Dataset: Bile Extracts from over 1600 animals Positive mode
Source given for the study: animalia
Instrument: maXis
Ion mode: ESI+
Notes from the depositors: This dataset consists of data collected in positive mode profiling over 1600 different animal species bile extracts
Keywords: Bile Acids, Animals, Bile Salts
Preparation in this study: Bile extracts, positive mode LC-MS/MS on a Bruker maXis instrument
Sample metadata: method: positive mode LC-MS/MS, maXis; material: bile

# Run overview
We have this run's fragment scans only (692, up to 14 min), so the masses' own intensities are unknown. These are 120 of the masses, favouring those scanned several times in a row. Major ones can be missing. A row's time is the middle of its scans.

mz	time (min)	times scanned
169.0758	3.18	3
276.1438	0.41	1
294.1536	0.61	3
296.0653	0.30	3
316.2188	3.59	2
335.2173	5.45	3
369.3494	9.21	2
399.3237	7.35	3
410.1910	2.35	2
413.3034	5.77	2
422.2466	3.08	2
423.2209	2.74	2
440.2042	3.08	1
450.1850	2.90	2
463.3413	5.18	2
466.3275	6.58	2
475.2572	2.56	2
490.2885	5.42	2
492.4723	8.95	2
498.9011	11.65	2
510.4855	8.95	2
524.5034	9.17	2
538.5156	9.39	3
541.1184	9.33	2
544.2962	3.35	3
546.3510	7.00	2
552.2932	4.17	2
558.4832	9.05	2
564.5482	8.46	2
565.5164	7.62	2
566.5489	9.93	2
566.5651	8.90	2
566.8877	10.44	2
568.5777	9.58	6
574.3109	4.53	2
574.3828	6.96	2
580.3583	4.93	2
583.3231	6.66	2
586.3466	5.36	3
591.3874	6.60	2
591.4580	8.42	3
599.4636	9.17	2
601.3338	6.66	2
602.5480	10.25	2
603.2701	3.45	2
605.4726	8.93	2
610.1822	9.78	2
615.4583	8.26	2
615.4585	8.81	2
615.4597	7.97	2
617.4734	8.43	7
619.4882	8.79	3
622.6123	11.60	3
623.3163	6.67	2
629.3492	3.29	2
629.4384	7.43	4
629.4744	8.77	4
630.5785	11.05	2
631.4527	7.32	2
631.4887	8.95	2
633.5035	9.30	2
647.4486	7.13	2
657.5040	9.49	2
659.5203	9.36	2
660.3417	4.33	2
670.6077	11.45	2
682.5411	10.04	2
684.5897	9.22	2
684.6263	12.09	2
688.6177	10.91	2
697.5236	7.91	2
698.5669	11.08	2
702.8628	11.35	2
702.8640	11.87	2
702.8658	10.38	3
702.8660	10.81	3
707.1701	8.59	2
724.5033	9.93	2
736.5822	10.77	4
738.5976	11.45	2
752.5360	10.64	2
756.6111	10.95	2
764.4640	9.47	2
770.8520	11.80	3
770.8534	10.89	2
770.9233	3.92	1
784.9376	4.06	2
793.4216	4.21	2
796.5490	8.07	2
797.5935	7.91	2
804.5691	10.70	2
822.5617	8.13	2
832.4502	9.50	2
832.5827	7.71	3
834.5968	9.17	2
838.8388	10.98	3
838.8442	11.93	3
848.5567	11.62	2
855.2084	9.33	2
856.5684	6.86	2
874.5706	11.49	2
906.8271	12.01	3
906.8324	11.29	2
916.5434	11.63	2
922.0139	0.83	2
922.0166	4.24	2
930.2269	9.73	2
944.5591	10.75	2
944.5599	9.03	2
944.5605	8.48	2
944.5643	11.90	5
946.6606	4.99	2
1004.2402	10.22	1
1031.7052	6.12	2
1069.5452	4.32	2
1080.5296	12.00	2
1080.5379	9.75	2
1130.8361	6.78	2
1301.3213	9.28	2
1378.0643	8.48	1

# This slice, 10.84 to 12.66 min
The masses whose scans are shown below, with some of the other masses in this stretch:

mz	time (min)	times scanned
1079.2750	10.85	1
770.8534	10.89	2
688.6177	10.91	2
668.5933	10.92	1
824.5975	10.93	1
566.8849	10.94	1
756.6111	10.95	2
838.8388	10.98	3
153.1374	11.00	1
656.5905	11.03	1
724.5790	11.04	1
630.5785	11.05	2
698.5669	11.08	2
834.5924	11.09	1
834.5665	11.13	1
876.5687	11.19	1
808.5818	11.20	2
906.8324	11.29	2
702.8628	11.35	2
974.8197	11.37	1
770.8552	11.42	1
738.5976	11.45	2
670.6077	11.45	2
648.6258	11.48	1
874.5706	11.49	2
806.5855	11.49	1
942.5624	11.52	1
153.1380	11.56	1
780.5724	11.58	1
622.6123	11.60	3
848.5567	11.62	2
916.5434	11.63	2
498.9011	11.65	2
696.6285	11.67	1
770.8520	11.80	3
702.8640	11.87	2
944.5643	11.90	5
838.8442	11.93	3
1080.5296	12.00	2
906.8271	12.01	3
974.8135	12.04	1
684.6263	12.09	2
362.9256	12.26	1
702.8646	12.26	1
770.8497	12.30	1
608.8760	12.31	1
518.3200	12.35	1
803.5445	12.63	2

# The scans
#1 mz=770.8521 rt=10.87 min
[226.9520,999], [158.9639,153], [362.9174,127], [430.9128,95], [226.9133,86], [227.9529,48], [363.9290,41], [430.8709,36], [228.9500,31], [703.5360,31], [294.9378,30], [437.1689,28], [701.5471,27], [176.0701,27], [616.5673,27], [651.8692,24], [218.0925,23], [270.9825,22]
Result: Reads as salt cluster ion. This scan alone may not settle the call.

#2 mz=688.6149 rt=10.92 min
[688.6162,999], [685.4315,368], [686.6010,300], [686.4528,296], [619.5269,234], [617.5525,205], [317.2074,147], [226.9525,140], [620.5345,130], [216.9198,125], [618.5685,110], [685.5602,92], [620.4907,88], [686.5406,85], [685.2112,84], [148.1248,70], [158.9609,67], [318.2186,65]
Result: Reads as inorganic or metal-containing ion. This scan alone may not settle the call.

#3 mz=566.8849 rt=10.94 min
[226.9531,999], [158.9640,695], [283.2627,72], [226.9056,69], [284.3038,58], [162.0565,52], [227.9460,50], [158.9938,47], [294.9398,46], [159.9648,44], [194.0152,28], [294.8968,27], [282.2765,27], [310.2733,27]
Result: Reads as salt cluster ion.

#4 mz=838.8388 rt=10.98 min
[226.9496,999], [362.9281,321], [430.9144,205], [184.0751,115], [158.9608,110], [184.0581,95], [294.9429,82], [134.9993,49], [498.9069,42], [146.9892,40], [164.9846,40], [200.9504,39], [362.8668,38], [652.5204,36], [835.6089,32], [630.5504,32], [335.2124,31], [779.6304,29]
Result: Reads as salt cluster ion.

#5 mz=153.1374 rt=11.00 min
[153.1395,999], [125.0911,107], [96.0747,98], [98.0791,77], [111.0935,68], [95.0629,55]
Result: Composition C9H17N2+; not identified further.

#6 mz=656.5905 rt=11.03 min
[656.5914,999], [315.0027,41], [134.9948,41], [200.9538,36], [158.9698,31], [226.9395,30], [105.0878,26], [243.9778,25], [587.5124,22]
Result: Ion formula probably C41H79NNaO3+. Another ion of the same compound would help confirm this.

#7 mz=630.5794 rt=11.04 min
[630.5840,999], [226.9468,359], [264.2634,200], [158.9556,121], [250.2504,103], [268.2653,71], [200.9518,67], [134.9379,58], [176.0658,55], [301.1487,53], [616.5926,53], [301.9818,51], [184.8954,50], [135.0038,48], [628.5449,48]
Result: Ion formula probably C39H77NNaO3+. This scan alone may not settle the call.

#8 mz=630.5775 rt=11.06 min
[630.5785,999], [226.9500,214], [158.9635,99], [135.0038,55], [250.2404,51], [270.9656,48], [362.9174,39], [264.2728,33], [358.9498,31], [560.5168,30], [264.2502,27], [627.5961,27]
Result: Ion formula probably C39H77NNaO3+. This scan alone may not settle the call.

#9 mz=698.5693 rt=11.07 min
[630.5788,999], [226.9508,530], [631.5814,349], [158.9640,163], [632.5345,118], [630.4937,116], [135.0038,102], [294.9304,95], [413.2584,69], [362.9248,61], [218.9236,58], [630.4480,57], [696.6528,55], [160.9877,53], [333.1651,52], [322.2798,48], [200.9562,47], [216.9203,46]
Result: Reads as inorganic or metal-containing ion. This scan alone may not settle the call.

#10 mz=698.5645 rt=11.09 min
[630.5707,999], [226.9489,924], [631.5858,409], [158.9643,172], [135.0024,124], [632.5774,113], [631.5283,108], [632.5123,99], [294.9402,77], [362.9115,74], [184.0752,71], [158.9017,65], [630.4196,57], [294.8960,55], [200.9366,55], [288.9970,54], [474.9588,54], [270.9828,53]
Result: Reads as inorganic or metal-containing ion.

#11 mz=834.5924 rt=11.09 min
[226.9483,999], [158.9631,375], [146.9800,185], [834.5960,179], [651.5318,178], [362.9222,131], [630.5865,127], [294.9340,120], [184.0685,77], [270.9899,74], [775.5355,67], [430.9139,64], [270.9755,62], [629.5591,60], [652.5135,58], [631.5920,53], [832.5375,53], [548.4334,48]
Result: Ion formula probably C48H85NO8P+. This scan alone may not settle the call. Much of the strong signal is not assigned to this ion.

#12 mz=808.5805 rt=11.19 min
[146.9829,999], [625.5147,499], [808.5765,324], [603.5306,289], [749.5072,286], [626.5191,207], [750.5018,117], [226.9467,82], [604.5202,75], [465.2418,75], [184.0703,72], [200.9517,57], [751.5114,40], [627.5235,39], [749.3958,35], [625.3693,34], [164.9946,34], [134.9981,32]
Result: Composition C44H84NNaO8P+; not identified further. Likely class: Glycerophospholipids.
Assigned peaks: 749.5072 C41H75NaO8P+ | 750.5018 C40H74NNaO8P+ | 808.5765 C44H84NNaO8P+ (precursor)

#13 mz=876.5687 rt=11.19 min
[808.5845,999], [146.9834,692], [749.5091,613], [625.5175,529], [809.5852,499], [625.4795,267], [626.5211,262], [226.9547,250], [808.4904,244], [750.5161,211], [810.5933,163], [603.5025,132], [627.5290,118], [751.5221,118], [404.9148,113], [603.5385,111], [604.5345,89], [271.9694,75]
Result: Ion formula probably C47H84NNaO10P+. Another ion of the same compound would help confirm this.
Assigned peaks: 146.9834 C4H4O4P+ | 226.9547 C2H5NaO9P+

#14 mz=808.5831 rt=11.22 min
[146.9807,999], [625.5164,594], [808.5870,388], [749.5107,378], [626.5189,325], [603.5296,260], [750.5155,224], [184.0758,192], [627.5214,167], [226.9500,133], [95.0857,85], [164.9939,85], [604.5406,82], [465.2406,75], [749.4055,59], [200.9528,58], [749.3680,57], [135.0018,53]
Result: Composition C44H84NNaO8P+; not identified further. Likely class: Glycerophospholipids.
Assigned peaks: 95.0857 C7H11+ | 146.9807 C2H5NaO4P+ | 749.5107 C41H75NaO8P+ | 808.5870 C44H84NNaO8P+ (precursor)

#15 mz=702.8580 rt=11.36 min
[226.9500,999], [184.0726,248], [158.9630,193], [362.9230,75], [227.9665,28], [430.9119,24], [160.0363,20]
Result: Reads as salt cluster ion (C7H14O21P2Na9+).

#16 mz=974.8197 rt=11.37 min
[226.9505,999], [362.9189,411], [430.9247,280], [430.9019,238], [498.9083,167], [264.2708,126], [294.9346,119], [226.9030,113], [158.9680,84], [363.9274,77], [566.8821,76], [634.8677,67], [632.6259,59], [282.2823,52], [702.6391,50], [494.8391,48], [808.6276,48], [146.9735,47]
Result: Ion formula probably C63H108NO6+. This scan alone may not settle the call. Much of the strong signal is not assigned to this ion.

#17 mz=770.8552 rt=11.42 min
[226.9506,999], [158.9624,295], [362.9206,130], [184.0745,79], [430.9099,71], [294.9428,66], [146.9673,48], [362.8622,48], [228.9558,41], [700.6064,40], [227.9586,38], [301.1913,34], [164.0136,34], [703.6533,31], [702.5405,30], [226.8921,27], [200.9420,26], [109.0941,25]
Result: Reads as salt cluster ion. This scan alone may not settle the call.

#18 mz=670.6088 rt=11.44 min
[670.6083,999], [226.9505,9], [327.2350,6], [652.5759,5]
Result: Reads as inorganic or metal-containing ion. This scan alone may not settle the call.

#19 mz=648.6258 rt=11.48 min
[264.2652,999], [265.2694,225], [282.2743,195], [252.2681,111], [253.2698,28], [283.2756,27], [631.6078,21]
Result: Fragments are those of a ceramide. Mass fits Cer 18:1;O2/24:1, C42H81NO3, as [M+H]+.
Assigned peaks: 252.2681 C17H34N+ | 264.2652 C18H34N+

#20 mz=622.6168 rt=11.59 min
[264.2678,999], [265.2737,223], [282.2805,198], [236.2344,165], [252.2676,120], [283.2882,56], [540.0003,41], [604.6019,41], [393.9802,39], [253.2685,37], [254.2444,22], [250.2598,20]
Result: C40H80NO3+; most likely C40H79NO3 as [M+H]+. No structure assigned. Likely class: Sphingolipids.
Assigned peaks: 236.2344 C16H30N+ | 252.2676 C17H34N+ | 264.2678 C18H34N+ | 282.2805 C18H36NO+ | 604.6019 C40H78NO2+

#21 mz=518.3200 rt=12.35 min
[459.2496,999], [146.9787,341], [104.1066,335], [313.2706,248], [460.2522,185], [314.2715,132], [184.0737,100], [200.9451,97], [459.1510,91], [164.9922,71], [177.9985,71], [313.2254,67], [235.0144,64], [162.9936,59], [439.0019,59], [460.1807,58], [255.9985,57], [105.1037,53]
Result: Lipid LPC 16:0 (C24H50NO7P, [M+Na]+); chains and positions are not fixed.
Assigned peaks: 104.1066 C5H14NO+ | 164.9922 C2H7NaO5P+ | 313.2706 C19H37O3+ | 459.2496 C21H41NaO7P+

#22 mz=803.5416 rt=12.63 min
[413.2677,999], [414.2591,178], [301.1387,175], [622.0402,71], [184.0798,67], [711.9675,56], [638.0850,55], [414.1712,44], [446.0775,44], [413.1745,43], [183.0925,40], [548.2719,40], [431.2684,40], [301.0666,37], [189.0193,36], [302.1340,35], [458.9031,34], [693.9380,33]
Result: Composition C48H76NaO8+; not identified further.
Assigned peaks: 301.1387 C16H22NaO4+

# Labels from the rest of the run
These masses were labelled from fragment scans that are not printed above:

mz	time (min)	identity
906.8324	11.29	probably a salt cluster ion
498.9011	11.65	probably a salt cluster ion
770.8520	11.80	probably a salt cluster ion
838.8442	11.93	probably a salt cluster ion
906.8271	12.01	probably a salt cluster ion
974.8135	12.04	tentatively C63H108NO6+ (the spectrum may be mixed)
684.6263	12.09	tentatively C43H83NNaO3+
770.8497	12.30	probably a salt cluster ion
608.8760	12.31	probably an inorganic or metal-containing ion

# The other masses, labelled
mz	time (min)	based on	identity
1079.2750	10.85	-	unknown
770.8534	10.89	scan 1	probably a salt cluster ion
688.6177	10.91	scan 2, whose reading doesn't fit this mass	unknown
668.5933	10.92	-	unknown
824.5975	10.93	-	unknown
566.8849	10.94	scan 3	probably a salt cluster ion
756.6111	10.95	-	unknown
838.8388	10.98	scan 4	probably a salt cluster ion
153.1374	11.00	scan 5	probably C9H17N2+
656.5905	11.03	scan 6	tentatively C41H79NNaO3+
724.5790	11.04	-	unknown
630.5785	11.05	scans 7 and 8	tentatively C39H77NNaO3+
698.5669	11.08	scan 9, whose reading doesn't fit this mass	unknown
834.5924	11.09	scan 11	tentatively C48H85NO8P+ (the spectrum may be mixed)
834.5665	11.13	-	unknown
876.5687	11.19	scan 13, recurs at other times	tentatively C47H84NNaO10P+ (perhaps background, or a peak's tail)
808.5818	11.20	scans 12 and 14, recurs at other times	C44H84NNaO8P+ (perhaps background, or a peak's tail)
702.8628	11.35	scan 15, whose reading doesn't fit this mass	unknown
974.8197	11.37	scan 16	tentatively C63H108NO6+ (the spectrum may be mixed)
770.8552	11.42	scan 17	probably a salt cluster ion
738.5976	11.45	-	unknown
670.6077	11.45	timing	probably [M+Na]+ of the molecule that gives 648.6258 (Cer 18:1;O2/24:1)
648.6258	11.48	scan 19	Cer 18:1;O2/24:1, C42H81NO3 [M+H]+
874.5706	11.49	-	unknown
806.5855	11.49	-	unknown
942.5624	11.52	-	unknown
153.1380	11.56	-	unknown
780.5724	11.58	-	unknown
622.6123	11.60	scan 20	probably C40H79NO3 [M+H]+
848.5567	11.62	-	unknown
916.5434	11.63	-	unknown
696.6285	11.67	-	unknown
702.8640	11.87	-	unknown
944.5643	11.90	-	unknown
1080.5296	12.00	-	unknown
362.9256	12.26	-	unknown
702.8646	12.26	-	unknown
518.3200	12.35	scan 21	LPC 16:0, C24H50NO7P [M+Na]+
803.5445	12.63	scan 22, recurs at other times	C48H76NaO8+ (perhaps background, or a peak's tail)

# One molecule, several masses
- At 11.48 min, 2 masses probably come from one molecule, Cer 18:1;O2/24:1 (C42H81NO3): 648.6258 [M+H]+ and 670.6077 [M+Na]+.